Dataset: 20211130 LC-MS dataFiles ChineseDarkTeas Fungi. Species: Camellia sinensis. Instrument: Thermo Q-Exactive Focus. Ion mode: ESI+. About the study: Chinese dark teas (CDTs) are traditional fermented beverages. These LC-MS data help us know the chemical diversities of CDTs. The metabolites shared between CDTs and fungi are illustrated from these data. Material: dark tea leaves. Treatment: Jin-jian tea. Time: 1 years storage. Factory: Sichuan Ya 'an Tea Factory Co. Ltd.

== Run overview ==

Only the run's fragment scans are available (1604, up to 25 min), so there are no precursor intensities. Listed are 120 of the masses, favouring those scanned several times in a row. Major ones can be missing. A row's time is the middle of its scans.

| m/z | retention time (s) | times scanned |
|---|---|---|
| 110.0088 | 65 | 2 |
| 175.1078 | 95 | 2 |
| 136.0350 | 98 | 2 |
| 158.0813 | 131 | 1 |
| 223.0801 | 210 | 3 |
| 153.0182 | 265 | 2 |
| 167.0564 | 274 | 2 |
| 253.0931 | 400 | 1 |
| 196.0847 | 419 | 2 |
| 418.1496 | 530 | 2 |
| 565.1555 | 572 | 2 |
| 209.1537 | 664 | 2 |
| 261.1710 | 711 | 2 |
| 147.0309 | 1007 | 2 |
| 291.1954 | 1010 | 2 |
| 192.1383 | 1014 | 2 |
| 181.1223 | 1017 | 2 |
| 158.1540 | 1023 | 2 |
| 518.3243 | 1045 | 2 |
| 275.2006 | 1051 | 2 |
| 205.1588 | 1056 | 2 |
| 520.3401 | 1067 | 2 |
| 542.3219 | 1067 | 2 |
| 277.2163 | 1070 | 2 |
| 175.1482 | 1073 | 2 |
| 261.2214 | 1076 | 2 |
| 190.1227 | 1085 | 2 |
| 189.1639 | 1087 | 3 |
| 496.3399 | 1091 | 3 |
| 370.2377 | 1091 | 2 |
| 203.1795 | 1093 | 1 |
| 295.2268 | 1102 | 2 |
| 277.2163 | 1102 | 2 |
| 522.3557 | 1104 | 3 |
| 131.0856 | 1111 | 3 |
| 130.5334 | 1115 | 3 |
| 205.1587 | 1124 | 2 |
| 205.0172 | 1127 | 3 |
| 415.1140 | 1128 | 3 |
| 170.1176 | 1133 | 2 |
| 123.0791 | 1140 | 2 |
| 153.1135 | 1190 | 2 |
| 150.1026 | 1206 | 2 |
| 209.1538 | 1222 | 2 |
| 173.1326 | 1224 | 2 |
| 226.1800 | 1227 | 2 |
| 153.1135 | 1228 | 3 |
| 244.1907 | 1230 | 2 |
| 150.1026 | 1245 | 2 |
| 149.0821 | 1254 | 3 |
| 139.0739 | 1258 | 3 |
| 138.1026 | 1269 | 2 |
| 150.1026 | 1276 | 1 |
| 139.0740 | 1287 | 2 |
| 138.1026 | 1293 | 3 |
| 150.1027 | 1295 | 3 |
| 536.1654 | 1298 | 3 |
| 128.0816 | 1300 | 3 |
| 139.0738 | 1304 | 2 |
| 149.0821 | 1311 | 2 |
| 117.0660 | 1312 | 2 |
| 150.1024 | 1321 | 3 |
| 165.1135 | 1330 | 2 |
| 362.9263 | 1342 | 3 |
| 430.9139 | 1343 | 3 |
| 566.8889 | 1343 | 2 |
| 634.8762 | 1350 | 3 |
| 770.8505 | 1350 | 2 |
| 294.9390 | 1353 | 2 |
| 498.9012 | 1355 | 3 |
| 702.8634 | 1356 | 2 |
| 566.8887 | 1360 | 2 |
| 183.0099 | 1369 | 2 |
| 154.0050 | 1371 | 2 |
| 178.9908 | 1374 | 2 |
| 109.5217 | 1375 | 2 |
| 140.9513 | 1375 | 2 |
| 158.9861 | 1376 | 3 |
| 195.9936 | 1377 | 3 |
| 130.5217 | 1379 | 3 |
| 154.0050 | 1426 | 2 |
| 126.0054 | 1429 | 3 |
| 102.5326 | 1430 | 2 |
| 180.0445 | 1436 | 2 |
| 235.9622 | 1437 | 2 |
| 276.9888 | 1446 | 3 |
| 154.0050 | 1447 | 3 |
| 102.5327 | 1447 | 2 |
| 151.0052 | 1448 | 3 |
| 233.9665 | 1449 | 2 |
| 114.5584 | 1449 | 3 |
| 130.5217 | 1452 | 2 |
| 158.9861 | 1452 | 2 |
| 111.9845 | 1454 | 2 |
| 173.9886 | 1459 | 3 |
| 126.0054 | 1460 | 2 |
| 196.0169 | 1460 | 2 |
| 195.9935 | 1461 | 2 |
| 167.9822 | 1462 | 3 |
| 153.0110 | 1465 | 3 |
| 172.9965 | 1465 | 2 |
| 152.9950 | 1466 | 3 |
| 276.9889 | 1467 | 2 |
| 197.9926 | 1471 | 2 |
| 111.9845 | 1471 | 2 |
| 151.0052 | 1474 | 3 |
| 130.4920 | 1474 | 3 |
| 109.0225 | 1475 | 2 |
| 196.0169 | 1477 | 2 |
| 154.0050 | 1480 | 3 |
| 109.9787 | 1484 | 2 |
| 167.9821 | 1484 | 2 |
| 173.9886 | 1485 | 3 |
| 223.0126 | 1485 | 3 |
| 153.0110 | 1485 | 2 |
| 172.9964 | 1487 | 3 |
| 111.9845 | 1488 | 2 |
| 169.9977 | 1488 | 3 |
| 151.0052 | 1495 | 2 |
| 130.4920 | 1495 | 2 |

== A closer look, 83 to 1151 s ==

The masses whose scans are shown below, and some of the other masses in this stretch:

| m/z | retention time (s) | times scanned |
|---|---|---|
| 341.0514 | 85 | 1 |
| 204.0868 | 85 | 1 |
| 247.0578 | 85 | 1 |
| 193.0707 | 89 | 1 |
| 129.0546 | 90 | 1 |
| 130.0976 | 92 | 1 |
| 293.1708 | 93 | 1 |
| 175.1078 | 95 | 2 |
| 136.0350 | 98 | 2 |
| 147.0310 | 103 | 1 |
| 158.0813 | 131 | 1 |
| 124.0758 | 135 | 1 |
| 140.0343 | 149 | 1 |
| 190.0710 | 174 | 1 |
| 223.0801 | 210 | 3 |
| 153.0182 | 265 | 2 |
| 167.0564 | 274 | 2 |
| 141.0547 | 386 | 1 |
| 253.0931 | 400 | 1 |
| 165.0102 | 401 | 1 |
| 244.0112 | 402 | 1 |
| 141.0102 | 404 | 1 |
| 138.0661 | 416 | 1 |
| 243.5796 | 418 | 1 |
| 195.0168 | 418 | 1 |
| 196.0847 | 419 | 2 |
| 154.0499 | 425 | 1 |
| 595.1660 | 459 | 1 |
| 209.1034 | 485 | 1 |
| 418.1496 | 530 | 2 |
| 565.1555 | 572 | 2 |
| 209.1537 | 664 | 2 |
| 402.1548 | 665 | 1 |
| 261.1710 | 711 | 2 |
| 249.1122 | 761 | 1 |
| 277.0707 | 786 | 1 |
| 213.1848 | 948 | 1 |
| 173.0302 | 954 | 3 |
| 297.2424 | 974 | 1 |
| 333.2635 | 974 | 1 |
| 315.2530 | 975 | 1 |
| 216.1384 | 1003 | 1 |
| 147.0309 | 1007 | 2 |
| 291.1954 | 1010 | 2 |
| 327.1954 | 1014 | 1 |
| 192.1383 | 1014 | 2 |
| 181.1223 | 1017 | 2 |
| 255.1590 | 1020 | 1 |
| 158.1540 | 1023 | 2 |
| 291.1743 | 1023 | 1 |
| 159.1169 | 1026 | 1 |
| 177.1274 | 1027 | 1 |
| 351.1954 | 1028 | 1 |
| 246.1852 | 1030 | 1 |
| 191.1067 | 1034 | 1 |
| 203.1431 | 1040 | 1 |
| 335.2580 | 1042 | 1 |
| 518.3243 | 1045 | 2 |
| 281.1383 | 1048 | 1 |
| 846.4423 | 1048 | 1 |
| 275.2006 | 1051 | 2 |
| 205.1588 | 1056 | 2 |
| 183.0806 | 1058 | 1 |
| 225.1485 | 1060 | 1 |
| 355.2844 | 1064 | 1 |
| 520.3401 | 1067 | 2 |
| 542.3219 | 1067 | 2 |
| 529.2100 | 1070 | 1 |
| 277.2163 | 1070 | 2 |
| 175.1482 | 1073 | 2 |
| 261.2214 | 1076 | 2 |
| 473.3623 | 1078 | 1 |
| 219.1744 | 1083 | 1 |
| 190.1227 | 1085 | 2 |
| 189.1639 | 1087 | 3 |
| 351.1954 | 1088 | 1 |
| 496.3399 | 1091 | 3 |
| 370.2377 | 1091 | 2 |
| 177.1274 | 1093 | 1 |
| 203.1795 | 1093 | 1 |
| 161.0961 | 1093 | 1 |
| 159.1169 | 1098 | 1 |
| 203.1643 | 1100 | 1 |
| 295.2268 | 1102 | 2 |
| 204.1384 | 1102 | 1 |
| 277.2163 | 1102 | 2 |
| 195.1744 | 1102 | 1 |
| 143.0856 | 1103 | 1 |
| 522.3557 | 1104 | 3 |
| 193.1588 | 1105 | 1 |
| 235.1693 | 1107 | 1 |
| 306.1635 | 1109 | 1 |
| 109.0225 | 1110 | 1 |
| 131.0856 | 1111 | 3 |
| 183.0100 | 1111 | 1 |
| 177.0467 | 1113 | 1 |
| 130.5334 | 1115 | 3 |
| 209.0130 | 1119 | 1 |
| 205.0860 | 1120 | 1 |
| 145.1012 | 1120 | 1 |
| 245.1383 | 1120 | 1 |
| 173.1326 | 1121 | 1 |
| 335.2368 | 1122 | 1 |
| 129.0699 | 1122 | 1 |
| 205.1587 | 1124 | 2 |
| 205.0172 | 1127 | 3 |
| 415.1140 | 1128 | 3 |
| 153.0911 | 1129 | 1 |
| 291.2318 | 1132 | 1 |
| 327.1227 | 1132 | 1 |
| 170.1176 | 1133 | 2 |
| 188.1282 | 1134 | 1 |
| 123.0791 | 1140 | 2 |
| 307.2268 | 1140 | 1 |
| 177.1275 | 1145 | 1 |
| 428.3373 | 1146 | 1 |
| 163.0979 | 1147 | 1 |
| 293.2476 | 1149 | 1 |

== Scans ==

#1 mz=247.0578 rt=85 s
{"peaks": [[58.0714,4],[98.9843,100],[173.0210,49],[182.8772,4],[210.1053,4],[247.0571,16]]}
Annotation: C6H16O8P+; most likely C6H15O8P as [M+H]+. No structure assigned.
Peak assignments: 247.0571: C6H16O8P+ precursor; 173.0210: C3H10O6P+ (loss of C3H6O2); 98.9843: H4O4P+
Possible structures for C6H15O8P [M+H]+ (probability): glycero-3-phospho-(1'-glycerol), O=P(O)(OCC(O)CO)OCC(O)CO: 45%; bis(1,3-dihydroxypropan-2-yl) hydrogen phosphate, O=P(O)(OC(CO)CO)OC(CO)CO: 14%; O=P(O)(OCC(O)CO)OC(CO)CO: 10%; none of these: 31%

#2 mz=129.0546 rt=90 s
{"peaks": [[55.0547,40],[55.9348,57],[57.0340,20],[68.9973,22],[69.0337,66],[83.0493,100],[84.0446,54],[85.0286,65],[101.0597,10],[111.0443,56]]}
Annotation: Composition C6H9O3+; not identified further. May be an in-source fragment.
Peak assignments: 111.0443: C6H7O2+ (loss of H2O); 101.0597: C5H9O2+ (loss of CO); 85.0286: C4H5O2+ (loss of C2H4O); 83.0493: C5H7O+ (loss of CH2O2); 69.0337: C4H5O+ (loss of C2H4O2); 68.9973: C3HO2+ (loss of C3H8O); 57.0340: C3H5O+ (loss of C3H4O2); 55.0547: C4H7+ (loss of C2H2O3)

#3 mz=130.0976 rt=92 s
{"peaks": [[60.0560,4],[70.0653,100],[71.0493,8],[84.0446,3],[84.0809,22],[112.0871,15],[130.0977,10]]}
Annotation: C5H12N3O+; most likely C5H11N3O as [M+H]+. No structure assigned.
Peak assignments: 130.0977: C5H12N3O+ precursor; 112.0871: C5H10N3+ (loss of H2O); 71.0493: C4H7O+ (loss of CH5N3); 70.0653: C4H8N+ (loss of CH4N2O)
Possible structures for C5H11N3O [M+H]+ (probability): 4-guanidinobutanal, N=C(N)NCCCC=O: 30%; 2-hydroxypyrrolidine-1-carboximidamide, N=C(N)N1CCCC1O: 15%; none of these: 55%

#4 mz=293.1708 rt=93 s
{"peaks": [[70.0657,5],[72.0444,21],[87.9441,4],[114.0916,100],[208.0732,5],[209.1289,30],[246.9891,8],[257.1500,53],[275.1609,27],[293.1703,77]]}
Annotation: C12H25N2O6+; most likely C12H24N2O6 as [M+H]+. No structure assigned.
Peak assignments: 293.1703: C12H25N2O6+ precursor; 275.1609: C12H23N2O5+ (loss of H2O); 257.1500: C12H21N2O4+ (loss of 2 H2O); 209.1289: C11H17N2O2+; 114.0916: C6H12NO+; 72.0444: C3H6NO+; 70.0657: C4H8N+

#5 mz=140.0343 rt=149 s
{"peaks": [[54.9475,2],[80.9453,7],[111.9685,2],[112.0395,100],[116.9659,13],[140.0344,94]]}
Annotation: C6H6NO3+; most likely C6H5NO3 as [M+H]+. No structure assigned.
Peak assignments: 140.0344: C6H6NO3+ precursor; 112.0395: C5H6NO2+ (loss of CO)
Possible structures for C6H5NO3 [M+H]+ (probability): 6-oxo-1H-pyridine-2-carboxylic acid, O=C(O)c1cccc(=O)[nH]1: 6%; 5-Hydroxypicolinic acid, O=C(O)c1ccc(O)cn1: 4%; none of these: 90%

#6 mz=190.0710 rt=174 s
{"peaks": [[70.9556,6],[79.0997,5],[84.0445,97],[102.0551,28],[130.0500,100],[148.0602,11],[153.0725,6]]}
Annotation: [M+H]+ of C7H11NO5, probably N-acetyl-dl-glutamic acid, CC(=O)NC(CCC(=O)O)C(=O)O.
Peak assignments: 148.0602: C5H10NO4+ (loss of C2H2O); 130.0500: C5H8NO3+ from *CC(NC(C)=O)C(=O)O; 102.0551: C4H8NO2+ (loss of C3H4O3); 84.0445: C4H6NO+
Possible structures for C7H11NO5 [M+H]+ (probability): N-acetyl-dl-glutamic acid, CC(=O)NC(CCC(=O)O)C(=O)O: 90%; none of these: 10%

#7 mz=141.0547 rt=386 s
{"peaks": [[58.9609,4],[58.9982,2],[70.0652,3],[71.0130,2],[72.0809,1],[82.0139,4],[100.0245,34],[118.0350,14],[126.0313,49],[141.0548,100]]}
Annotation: Composition C7H9O3+; not identified further. Class: Pyrans.
Peak assignments: 141.0548: C7H9O3+ precursor; 126.0313: C6H6O3+•; 71.0130: C3H3O2+ (loss of C4H6O)

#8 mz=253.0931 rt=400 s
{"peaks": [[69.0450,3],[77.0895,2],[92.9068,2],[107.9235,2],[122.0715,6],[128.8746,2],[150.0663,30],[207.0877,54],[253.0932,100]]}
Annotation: C10H13N4O4+; most likely C10H12N4O4 as [M+H]+. No structure assigned.
Peak assignments: 253.0932: C10H13N4O4+ precursor; 207.0877: C9H11N4O2+ (loss of CH2O2); 150.0663: C7H8N3O+; 122.0715: C6H8N3+; 69.0450: C3H5N2+
Possible structures for C10H12N4O4 [M+H]+ (probability): 2-(1,3,7-trimethyl-2,6-dioxopurin-8-yl)acetic acid, Cn1c(=O)c2c(nc(CC(=O)O)n2C)n(C)c1=O: 19%; CC(C(=O)O)c1nc2c([nH]1)c(=O)n(C)c(=O)n2C (in silico): 10%; 2-(1,3,9-trimethyl-2,6-dioxopurin-8-yl)acetic acid, Cn1c(=O)c2nc(CC(=O)O)n(C)c2n(C)c1=O: 4%; none of these: 67%

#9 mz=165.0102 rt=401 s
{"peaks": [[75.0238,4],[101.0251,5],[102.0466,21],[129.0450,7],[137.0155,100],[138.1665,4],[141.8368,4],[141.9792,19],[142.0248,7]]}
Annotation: Composition C9H6ClO+; not identified further.
Peak assignments: 137.0155: C8H6Cl+ (loss of CO); 102.0466: C8H6+•

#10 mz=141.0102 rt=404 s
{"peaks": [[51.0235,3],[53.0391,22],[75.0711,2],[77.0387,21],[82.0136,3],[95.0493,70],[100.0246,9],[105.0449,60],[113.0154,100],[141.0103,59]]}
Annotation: C7H6ClO+; most likely C7H5ClO as [M+H]+. No structure assigned.
Peak assignments: 141.0103: C7H6ClO+ precursor; 113.0154: C6H6Cl+ (loss of CO); 77.0387: C6H5+ (loss of CHClO); 53.0391: C4H5+ (loss of C3HClO)
Possible structures for C7H5ClO [M+H]+ (probability): 4-Chlorobenzaldehyde, O=Cc1ccc(Cl)cc1: 24%; 2-Chlorobenzaldehyde, O=Cc1ccccc1Cl: 13%; 3-chlorobenzaldehyde, O=Cc1cccc(Cl)c1: 10%; none of these: 53%

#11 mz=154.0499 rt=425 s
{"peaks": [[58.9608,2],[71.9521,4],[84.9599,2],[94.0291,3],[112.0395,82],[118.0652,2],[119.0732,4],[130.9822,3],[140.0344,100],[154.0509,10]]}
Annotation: C7H8NO3+; most likely C7H7NO3 as [M+H]+. No structure assigned. Class: Pyridines and derivatives.
Peak assignments: 154.0509: C7H8NO3+ precursor; 140.0344: C6H6NO3+ (loss of CH2); 112.0395: C5H6NO2+ (loss of C2H2O)
Possible structures for C7H7NO3 [M+H]+ (probability): methyl 3-hydroxypyridine-2-carboxylate, COC(=O)c1ncccc1O: 9%; methyl 5-hydroxypyridine-2-carboxylate, COC(=O)c1ccc(O)cn1: 3%; none of these: 88%

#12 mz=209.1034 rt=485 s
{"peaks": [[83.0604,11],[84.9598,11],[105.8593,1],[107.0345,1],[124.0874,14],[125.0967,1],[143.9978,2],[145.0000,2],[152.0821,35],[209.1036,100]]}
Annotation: C9H13N4O2+; most likely C9H12N4O2 as [M+H]+. No structure assigned.
Peak assignments: 209.1036: C9H13N4O2+ precursor; 152.0821: C7H10N3O+ (loss of C2H3NO); 124.0874: C6H10N3+ (loss of C3H3NO2); 83.0604: C4H7N2+
Possible structures for C9H12N4O2 [M+H]+ (probability): 8-methylcaffeine, Cc1nc2c(c(=O)n(C)c(=O)n2C)n1C: 45%; none of these: 55%

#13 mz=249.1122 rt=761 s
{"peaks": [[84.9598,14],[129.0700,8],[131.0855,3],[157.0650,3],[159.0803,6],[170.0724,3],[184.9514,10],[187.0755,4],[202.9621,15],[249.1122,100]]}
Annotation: Tentative composition C14H17O4+. The call may need more than this one scan.
Peak assignments: 249.1122: C14H17O4+ precursor; 187.0755: C12H11O2+ (loss of C2H6O2); 170.0724: C12H10O+•; 159.0803: C11H11O+ (loss of C3H6O3); 157.0650: C11H9O+ (loss of C3H8O3); 131.0855: C10H11+; 129.0700: C10H9+

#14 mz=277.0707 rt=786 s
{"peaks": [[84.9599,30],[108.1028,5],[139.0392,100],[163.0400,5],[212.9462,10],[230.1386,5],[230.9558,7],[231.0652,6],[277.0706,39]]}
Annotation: Composition C14H13O6+; not identified further. Class: Benzopyrans.
Peak assignments: 277.0706: C14H13O6+ precursor; 231.0652: C13H11O4+ (loss of CH2O2); 163.0400: C9H7O3+; 139.0392: C7H7O3+

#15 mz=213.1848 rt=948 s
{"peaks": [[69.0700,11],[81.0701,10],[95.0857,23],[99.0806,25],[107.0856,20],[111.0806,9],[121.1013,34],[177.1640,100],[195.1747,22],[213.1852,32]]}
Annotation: C13H25O2+; most likely C13H24O2 as [M+H]+. No structure assigned.
Peak assignments: 213.1852: C13H25O2+ precursor; 195.1747: C13H23O+ (loss of H2O); 177.1640: C13H21+ (loss of 2 H2O); 111.0806: C7H11O+; 107.0856: C8H11+; 99.0806: C6H11O+; 95.0857: C7H11+; 81.0701: C6H9+; 69.0700: C5H9+

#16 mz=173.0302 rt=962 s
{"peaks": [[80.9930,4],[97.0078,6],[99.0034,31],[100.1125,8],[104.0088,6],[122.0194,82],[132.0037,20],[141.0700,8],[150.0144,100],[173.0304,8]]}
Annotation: No annotation.

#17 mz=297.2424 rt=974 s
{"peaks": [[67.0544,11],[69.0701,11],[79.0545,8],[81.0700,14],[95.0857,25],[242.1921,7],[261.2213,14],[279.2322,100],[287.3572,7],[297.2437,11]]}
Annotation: Composition C18H33O3+; not identified further.
Peak assignments: 297.2437: C18H33O3+ precursor; 279.2322: C18H31O2+ (loss of H2O); 261.2213: C18H29O+ (loss of 2 H2O); 95.0857: C7H11+; 81.0700: C6H9+; 79.0545: C6H7+; 69.0701: C5H9+; 67.0544: C5H7+

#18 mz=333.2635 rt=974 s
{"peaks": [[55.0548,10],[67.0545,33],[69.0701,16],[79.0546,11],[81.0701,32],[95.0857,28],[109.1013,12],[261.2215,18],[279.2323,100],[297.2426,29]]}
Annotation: C18H37O5+; most likely C18H36O5 as [M+H]+. No structure assigned. Class: Fatty Acyls.
Peak assignments: 297.2426: C18H33O3+ (loss of 2 H2O); 279.2323: C18H31O2+ (loss of 3 H2O); 261.2215: C18H29O+; 109.1013: C8H13+; 95.0857: C7H11+; 81.0701: C6H9+; 79.0546: C6H7+; 69.0701: C5H9+; 67.0545: C5H7+; 55.0548: C4H7+

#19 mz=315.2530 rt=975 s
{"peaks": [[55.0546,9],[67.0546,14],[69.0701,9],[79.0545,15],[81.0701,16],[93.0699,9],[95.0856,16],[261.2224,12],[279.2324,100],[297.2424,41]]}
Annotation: Elutes with scan 18, and the two masses fit one molecule, C18H36O5, as [M+H]+ there and [M+H-H2O]+ here. So this ion is probably C18H35O4+.
Peak assignments: 297.2424: C18H33O3+ (loss of H2O); 279.2324: C18H31O2+ (loss of 2 H2O); 261.2224: C18H29O+ (loss of 3 H2O); 95.0856: C7H11+; 93.0699: C7H9+; 81.0701: C6H9+; 79.0545: C6H7+; 69.0701: C5H9+; 67.0546: C5H7+; 55.0546: C4H7+

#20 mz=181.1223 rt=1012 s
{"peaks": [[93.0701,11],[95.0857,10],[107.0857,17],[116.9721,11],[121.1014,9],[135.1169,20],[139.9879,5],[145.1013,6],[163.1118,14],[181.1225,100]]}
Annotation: [M+H]+ of Dihydroactinidiolide (C11H16O2); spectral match. CC1(C)CCCC2(C)OC(=O)C=C12.
Peak assignments: 181.1225: C11H17O2+ precursor; 163.1118: C11H15O+ (loss of H2O); 145.1013: C11H13+ (loss of 2 H2O); 135.1169: C10H15+ (loss of CH2O2); 121.1014: C9H13+ (loss of C2H4O2); 107.0857: C8H11+ (loss of C3H6O2); 95.0857: C7H11+ (loss of C4H6O2); 93.0701: C7H9+ (loss of C4H8O2)

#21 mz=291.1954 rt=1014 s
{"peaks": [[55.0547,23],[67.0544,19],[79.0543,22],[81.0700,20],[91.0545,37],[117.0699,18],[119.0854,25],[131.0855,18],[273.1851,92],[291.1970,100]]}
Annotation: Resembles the [M+H-H2O]+ spectrum of Prostaglandin A1 (CCCCCC(O)C=CC1C=CC(=O)C1CCCCCCC(=O)O, m/z 319.2268); the precursor differs by -C2H4. Ion formula C18H27O3+. Treat the relationship as a lead only.
Peak assignments: 291.1970: C18H27O3+ precursor; 273.1851: C18H25O2+ (loss of H2O); 131.0855: C10H11+; 119.0854: C9H11+; 117.0699: C9H9+; 91.0545: C7H7+; 81.0700: C6H9+; 79.0543: C6H7+; 67.0544: C5H7+; 55.0547: C4H7+

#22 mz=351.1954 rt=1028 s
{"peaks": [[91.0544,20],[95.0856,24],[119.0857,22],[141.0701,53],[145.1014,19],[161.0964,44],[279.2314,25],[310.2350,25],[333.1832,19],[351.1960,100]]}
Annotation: Composition C23H27O3+; not identified further.
Peak assignments: 351.1960: C23H27O3+ precursor; 161.0964: C11H13O+; 145.1014: C11H13+; 141.0701: C11H9+; 119.0857: C9H11+; 95.0856: C7H11+; 91.0544: C7H7+

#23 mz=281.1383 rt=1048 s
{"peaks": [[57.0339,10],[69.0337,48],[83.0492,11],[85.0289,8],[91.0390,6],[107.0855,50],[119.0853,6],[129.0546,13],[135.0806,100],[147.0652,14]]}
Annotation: Composition C15H21O5+; not identified further.
Peak assignments: 147.0652: C6H11O4+; 135.0806: C9H11O+; 129.0546: C6H9O3+; 119.0853: C9H11+; 107.0855: C8H11+; 91.0390: C3H7O3+; 85.0289: C4H5O2+; 83.0492: C5H7O+; 69.0337: C4H5O+; 57.0339: C3H5O+
Possible structures for C15H22O6 [M+H-H2O]+ (probability): Cc1ccc(C2OC(CO)C(O)C(C(O)CO)O2)cc1C: 27%; Cc1ccc(C2OCC(O)C(C(O)C(O)CO)O2)cc1C: 9%; Cc1ccc(C2OCC(O)C(C(O)C(O)CO)O2)c(C)c1: 7%; none of these: 57%

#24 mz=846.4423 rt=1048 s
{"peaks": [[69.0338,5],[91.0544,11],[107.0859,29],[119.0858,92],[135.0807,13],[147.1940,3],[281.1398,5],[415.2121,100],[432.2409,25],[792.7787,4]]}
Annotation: Tentative composition C48H64NO12+. This ion alone may not settle the call.
Peak assignments: 415.2121: C24H31O6+; 281.1398: C15H21O5+; 135.0807: C9H11O+; 119.0858: C9H11+; 107.0859: C8H11+; 91.0544: C7H7+; 69.0338: C4H5O+

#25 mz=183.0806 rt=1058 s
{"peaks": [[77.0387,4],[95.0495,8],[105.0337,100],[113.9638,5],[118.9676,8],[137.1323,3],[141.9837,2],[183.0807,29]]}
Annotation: Composition C13H11O+; not identified further.
Peak assignments: 183.0807: C13H11O+ precursor; 105.0337: C7H5O+ (loss of C6H6); 95.0495: C6H7O+ (loss of C7H4); 77.0387: C6H5+

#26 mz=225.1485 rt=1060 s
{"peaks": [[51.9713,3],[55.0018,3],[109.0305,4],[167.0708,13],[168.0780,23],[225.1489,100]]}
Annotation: C13H21O3+; most likely C13H20O3 as [M+H]+. No structure assigned.
Peak assignments: 225.1489: C13H21O3+ precursor; 168.0780: C9H12O3+•; 167.0708: C9H11O3+ (loss of C4H10)
Possible structures for C13H20O3 [M+H]+ (probability): COc1oc(CCC(C)C)c(C)c(=O)c1C (in silico): 6%; 1,2,3-trimethoxy-4-methyl-5-propan-2-ylbenzene, COc1cc(C(C)C)c(C)c(OC)c1OC: 4%; none of these: 90%

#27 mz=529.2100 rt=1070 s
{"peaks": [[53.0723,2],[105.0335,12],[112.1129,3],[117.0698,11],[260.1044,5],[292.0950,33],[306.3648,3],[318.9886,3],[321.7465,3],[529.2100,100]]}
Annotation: Best structure, with high confidence: Asperphenamate, O=C(NC(COC(=O)C(Cc1ccccc1)NC(=O)c1ccccc1)Cc1ccccc1)c1ccccc1 (C32H30N2O4, [M+Na]+).
Peak assignments: 529.2100: C32H30N2NaO4+ precursor; 292.0950: C16H15NNaO3+; 260.1044: C16H15NNaO+; 117.0698: C9H9+; 112.1129: C7H14N+; 105.0335: C7H5O+ benzoyl
Possible structures for C32H30N2O4 [M+Na]+ (probability): Asperphenamate, O=C(NC(COC(=O)C(Cc1ccccc1)NC(=O)c1ccccc1)Cc1ccccc1)c1ccccc1: 98%; none of these: 2%

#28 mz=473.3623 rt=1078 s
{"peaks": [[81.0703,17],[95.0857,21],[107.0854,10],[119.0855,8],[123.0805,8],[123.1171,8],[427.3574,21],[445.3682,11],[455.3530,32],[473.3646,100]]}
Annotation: Composition C30H49O4+; not identified further. Class: Prenol lipids.
Peak assignments: 473.3646: C30H49O4+ precursor; 455.3530: C30H47O3+ (loss of H2O); 445.3682: C29H49O3+ (loss of CO); 427.3574: C29H47O2+ (loss of CH2O2); 123.1171: C9H15+; 123.0805: C8H11O+; 119.0855: C9H11+; 107.0854: C8H11+; 95.0857: C7H11+; 81.0703: C6H9+

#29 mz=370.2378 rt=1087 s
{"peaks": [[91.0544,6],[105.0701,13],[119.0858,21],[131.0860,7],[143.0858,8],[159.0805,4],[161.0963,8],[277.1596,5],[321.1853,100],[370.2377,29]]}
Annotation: Composition C23H32NO3+; not identified further.
Peak assignments: 370.2377: C23H32NO3+ precursor; 321.1853: C22H25O2+; 277.1596: C20H21O+; 161.0963: C11H13O+; 143.0858: C11H11+; 131.0860: C10H11+; 119.0858: C9H11+; 105.0701: C8H9+; 91.0544: C7H7+

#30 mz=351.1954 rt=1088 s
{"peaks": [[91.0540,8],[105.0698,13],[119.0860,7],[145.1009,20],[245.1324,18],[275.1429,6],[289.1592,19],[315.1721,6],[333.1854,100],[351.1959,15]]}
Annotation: Composition C23H27O3+; not identified further.
Peak assignments: 351.1959: C23H27O3+ precursor; 333.1854: C23H25O2+ (loss of H2O); 289.1592: C21H21O+ (loss of C2H6O2); 275.1429: C20H19O+ (loss of C3H8O2); 245.1324: C19H17+; 145.1009: C11H13+; 119.0860: C9H11+; 105.0698: C8H9+; 91.0540: C7H7+

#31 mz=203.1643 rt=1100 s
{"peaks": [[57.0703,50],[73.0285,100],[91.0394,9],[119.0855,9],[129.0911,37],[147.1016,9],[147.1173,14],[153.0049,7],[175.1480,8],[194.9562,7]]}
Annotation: C11H23O3+; most likely C11H22O3 as [M+H]+. No structure assigned.
Peak assignments: 147.1016: C7H15O3+ (loss of C4H8); 129.0911: C7H13O2+ (loss of C4H10O); 119.0855: C9H11+; 91.0394: C3H7O3+; 73.0285: C3H5O2+; 57.0703: C4H9+
Possible structures for C11H22O3 [M+H]+ (probability): butyl 3-butoxypropanoate, CCCCOCCC(=O)OCCCC: 7%; 2,3-dibutoxypropanal, CCCCOCC(C=O)OCCCC: 4%; 1,1-dibutoxypropan-2-one, CCCCOC(OCCCC)C(C)=O: 4%; 1,3-dibutoxypropan-2-one, CCCCOCC(=O)COCCCC (in silico): 4%; none of these: 81%

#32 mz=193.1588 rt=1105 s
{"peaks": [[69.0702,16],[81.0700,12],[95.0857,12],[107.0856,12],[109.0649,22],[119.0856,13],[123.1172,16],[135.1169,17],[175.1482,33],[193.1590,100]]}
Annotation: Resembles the [M+H-2H2O]+ spectrum of 12-Hydroxy lauric acid (O=C(O)CCCCCCCCCCCO, m/z 181.1587); the precursor differs by +C. Ion formula C13H21O+. Treat the relationship as a lead only.
Peak assignments: 193.1590: C13H21O+ precursor; 175.1482: C13H19+ (loss of H2O); 135.1169: C10H15+ (loss of C3H6O); 123.1172: C9H15+ (loss of C4H6O); 119.0856: C9H11+ (loss of C4H10O); 109.0649: C7H9O+ (loss of C6H12); 107.0856: C8H11+ (loss of C5H10O); 95.0857: C7H11+ (loss of C6H10O); 81.0700: C6H9+; 69.0702: C5H9+

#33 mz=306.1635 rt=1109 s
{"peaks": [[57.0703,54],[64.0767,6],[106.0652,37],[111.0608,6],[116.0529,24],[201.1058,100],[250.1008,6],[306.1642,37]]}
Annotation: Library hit: buprofezin; C16H23N3OS; [M+H]+; CC(C)N1C(=O)N(c2ccccc2)CSC1=NC(C)(C)C.
Peak assignments: 306.1642: C16H24N3OS+ precursor; 250.1008: C12H16N3OS+ from *N=C1SCN(c2ccccc2)C(=O)N1C(C)C; 201.1058: C9H17N2OS+; 116.0529: C5H10NS+; 106.0652: C7H8N+; 57.0703: C4H9+ from *C(C)(C)C

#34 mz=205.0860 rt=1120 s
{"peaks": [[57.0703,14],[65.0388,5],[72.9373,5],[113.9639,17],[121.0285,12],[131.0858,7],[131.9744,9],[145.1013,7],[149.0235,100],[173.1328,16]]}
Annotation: Composition C12H13O3+; not identified further. Class: Benzene and substituted derivatives.
Peak assignments: 149.0235: C8H5O3+ (loss of C4H8); 131.0858: C10H11+ (loss of C2H2O3); 121.0285: C7H5O2+ (loss of C5H8O); 65.0388: C5H5+; 57.0703: C4H9+

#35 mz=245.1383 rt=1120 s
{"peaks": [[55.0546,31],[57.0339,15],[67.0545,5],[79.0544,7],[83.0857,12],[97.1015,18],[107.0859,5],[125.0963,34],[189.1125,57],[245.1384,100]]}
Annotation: Composition C12H21O5+; not identified further.
Peak assignments: 245.1384: C12H21O5+ precursor; 189.1125: C9H17O4+ (loss of C3H4O); 125.0963: C8H13O+; 107.0859: C8H11+; 97.1015: C7H13+; 83.0857: C6H11+; 79.0544: C6H7+; 67.0545: C5H7+; 57.0339: C3H5O+; 55.0546: C4H7+

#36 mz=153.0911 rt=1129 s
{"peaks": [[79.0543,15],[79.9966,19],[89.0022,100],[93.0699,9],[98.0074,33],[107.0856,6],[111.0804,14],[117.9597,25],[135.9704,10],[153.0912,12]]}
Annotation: Composition C9H13O2+; not identified further. Some main peaks are unassigned, so the spectrum may be mixed.

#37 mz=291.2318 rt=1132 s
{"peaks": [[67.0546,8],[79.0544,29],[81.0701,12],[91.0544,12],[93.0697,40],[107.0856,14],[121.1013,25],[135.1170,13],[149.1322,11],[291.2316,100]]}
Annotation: Composition C19H31O2+; not identified further. Class: Fatty Acyls.
Peak assignments: 291.2316: C19H31O2+ precursor; 149.1322: C11H17+; 135.1170: C10H15+; 121.1013: C9H13+; 107.0856: C8H11+; 93.0697: C7H9+; 91.0544: C7H7+; 81.0701: C6H9+; 79.0544: C6H7+; 67.0546: C5H7+

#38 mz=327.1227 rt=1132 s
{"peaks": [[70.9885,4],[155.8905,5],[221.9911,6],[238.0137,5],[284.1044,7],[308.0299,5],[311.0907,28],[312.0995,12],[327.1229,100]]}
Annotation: Tentative composition C19H19O5+.

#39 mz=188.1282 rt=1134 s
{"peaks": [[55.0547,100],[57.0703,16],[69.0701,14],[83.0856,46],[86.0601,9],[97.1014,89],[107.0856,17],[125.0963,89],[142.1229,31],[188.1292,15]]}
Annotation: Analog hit: Azelaic acid | O=C(O)CCCCCCCC(=O)O | [M+H]+ | delta -0.9840 | +HN -O. Likely C9H17NO3, observed as [M+H]+. Most simply O replaced by NH (such as acid to amide), position undetermined. The scaffold is a hypothesis.
Peak assignments: 188.1292: C9H18NO3+ precursor; 142.1229: C8H16NO+ (loss of CH2O2); 125.0963: C8H13O+ (loss of CH5NO2); 107.0856: C8H11+; 97.1014: C7H13+ (loss of C2H5NO3); 86.0601: C4H8NO+; 83.0856: C6H11+; 69.0701: C5H9+; 57.0703: C4H9+; 55.0547: C4H7+

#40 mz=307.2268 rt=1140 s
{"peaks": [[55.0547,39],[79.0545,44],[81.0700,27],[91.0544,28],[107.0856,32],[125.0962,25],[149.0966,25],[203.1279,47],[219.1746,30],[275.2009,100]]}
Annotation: Composition C19H31O3+; not identified further.
Peak assignments: 275.2009: C18H27O2+ (loss of CH4O); 219.1746: C15H23O+ (loss of C4H8O2); 149.0966: C10H13O+; 125.0962: C8H13O+; 107.0856: C8H11+; 91.0544: C7H7+; 81.0700: C6H9+; 79.0545: C6H7+; 55.0547: C4H7+

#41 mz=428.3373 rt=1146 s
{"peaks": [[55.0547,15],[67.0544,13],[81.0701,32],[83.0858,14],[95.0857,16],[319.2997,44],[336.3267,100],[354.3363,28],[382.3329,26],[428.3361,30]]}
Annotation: Composition C24H46NO5+; not identified further.
Peak assignments: 428.3361: C24H46NO5+ precursor; 382.3329: C23H44NO3+ (loss of CH2O2); 354.3363: C22H44NO2+ (loss of C2H2O3); 336.3267: C22H42NO+ (loss of C2H4O4); 319.2997: C22H39O+; 95.0857: C7H11+; 83.0858: C6H11+; 81.0701: C6H9+; 67.0544: C5H7+; 55.0547: C4H7+

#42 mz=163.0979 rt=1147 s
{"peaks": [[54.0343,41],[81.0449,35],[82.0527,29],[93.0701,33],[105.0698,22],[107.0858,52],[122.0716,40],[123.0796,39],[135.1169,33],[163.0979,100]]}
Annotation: Composition C8H11N4+; not identified further.
Peak assignments: 163.0979: C8H11N4+ precursor; 123.0796: C6H9N3+•; 122.0716: C6H8N3+ (loss of C2H3N); 81.0449: C4H5N2+ (loss of C4H6N2); 54.0343: C3H4N+

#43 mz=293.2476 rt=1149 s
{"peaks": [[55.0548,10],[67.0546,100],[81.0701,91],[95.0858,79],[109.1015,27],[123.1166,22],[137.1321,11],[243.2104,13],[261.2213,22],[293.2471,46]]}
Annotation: Composition C19H33O2+; not identified further.
Peak assignments: 293.2471: C19H33O2+ precursor; 261.2213: C18H29O+ (loss of CH4O); 243.2104: C18H27+; 137.1321: C10H17+; 123.1166: C9H15+; 109.1015: C8H13+; 95.0858: C7H11+; 81.0701: C6H9+; 67.0546: C5H7+; 55.0548: C4H7+

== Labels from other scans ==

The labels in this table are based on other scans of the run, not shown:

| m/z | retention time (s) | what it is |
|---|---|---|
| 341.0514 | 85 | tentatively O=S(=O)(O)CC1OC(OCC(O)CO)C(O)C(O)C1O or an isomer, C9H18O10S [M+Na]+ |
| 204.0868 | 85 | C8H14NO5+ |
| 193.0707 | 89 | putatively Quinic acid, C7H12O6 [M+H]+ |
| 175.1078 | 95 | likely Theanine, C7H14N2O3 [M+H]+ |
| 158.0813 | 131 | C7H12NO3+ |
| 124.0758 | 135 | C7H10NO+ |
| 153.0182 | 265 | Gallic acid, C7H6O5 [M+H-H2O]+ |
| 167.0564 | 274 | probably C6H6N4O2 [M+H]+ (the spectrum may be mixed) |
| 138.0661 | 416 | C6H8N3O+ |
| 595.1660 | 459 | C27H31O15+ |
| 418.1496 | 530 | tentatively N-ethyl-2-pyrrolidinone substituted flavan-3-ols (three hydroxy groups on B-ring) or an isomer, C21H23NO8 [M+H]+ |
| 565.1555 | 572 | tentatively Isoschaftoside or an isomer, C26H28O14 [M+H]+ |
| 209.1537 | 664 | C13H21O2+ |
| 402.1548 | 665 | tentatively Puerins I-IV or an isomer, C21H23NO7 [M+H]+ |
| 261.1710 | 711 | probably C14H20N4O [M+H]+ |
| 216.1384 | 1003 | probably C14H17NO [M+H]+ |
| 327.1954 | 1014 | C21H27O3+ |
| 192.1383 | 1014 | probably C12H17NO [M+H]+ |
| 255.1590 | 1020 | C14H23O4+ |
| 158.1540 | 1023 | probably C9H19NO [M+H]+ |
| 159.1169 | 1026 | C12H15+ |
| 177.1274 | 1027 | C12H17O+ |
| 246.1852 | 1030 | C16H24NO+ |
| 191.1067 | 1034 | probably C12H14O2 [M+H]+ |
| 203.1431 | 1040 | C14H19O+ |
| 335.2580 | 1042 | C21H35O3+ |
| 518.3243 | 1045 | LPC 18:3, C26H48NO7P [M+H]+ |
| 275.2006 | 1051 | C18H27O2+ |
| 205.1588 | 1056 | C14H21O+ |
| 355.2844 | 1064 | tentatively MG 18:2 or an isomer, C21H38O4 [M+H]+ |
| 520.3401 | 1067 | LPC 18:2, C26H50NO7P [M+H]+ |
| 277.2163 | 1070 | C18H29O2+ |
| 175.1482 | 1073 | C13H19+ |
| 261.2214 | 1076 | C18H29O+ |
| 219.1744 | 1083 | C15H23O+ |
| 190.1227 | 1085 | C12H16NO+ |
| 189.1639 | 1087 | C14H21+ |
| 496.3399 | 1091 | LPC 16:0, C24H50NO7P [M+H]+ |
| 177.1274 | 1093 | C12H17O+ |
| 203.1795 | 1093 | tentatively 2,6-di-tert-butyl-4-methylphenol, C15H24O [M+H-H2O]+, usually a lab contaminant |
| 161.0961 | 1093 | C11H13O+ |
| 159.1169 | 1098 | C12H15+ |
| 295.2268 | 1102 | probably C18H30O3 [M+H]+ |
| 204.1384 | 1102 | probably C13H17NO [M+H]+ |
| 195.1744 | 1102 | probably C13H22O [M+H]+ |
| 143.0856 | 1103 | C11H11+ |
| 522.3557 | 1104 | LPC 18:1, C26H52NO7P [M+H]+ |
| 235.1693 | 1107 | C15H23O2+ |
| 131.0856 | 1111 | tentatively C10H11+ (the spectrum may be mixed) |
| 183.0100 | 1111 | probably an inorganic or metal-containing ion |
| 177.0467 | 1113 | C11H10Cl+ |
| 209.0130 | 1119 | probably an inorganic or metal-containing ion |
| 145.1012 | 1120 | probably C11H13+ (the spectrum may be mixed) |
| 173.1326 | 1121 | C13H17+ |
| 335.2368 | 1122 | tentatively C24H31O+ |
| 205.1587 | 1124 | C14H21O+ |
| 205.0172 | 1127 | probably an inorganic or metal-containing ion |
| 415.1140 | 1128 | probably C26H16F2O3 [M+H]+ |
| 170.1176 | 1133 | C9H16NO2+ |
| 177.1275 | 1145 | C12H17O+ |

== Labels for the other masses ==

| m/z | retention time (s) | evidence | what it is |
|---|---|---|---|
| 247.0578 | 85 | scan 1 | probably C6H15O8P [M+H]+ |
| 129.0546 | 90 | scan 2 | C6H9O3+ |
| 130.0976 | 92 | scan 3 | probably C5H11N3O [M+H]+ |
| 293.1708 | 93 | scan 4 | probably C12H24N2O6 [M+H]+ |
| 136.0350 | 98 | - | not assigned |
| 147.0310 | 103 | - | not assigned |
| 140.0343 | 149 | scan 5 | probably C6H5NO3 [M+H]+ |
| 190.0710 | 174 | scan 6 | likely N-acetyl-dl-glutamic acid, C7H11NO5 [M+H]+ |
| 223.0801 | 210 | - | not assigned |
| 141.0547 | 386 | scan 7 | C7H9O3+ |
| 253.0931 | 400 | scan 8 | probably C10H12N4O4 [M+H]+ |
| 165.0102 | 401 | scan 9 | C9H6ClO+ |
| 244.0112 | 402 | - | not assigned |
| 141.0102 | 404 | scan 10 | probably C7H5ClO [M+H]+ |
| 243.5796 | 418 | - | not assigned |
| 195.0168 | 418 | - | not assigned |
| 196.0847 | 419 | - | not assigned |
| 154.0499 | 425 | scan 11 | probably C7H7NO3 [M+H]+ |
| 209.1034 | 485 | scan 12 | probably C9H12N4O2 [M+H]+ |
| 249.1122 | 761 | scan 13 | tentatively C14H17O4+ |
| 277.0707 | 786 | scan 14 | C14H13O6+ |
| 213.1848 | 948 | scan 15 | probably C13H24O2 [M+H]+ |
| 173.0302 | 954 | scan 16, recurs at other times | not assigned (perhaps background, or a peak's tail) |
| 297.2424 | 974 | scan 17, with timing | probably [M+H-2H2O]+ of the molecule that gives 333.2635 (C18H36O5) |
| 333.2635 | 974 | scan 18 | probably C18H36O5 [M+H]+ |
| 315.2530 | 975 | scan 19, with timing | probably [M+H-H2O]+ of the molecule that gives 333.2635 (C18H36O5) |
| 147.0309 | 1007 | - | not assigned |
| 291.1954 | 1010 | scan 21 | C18H27O3+ |
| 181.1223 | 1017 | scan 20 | putatively Dihydroactinidiolide, C11H16O2 [M+H]+ |
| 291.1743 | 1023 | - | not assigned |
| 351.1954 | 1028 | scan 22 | C23H27O3+ |
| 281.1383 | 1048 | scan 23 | C15H21O5+ |
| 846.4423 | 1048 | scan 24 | tentatively C48H64NO12+ |
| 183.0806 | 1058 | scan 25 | C13H11O+ |
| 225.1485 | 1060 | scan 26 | probably C13H20O3 [M+H]+ |
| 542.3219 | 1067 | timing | probably [M+Na]+ of the molecule that gives 520.3401 (LPC 18:2) |
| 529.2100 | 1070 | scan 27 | Asperphenamate, C32H30N2O4 [M+Na]+ |
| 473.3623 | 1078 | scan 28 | C30H49O4+ |
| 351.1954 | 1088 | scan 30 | C23H27O3+ |
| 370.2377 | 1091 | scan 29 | C23H32NO3+ |
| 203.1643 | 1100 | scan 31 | probably C11H22O3 [M+H]+ |
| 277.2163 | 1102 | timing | probably [M+H-H2O]+ of the molecule that gives 295.2268 (C18H30O3) |
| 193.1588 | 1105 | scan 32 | C13H21O+ |
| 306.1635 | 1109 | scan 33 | putatively buprofezin, C16H23N3OS [M+H]+ |
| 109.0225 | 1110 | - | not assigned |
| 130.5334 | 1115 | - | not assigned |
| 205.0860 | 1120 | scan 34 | C12H13O3+ |
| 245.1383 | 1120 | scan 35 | C12H21O5+ |
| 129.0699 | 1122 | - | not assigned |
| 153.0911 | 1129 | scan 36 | probably C9H13O2+ (the spectrum may be mixed) |
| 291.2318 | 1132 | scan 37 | C19H31O2+ |
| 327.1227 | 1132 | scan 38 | tentatively C19H19O5+ |
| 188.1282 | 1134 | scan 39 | probably C9H17NO3 [M+H]+ |
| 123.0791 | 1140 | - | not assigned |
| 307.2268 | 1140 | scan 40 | C19H31O3+ |
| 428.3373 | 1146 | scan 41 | C24H46NO5+ |
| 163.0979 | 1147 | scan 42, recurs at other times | C8H11N4+ (perhaps background, or a peak's tail) |
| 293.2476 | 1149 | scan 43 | C19H33O2+ |

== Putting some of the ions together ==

- At 974 s, 3 masses probably come from one molecule, C18H36O5: 333.2635 [M+H]+, 315.2530 [M+H-H2O]+ and 297.2424 [M+H-2H2O]+.
- At 1067 s, 2 masses probably come from one molecule, LPC 18:2 (C26H50NO7P): 520.3401 [M+H]+ and 542.3219 [M+Na]+.
- At 1102 s, 2 masses probably come from one molecule, C18H30O3: 295.2268 [M+H]+ and 277.2163 [M+H-H2O]+.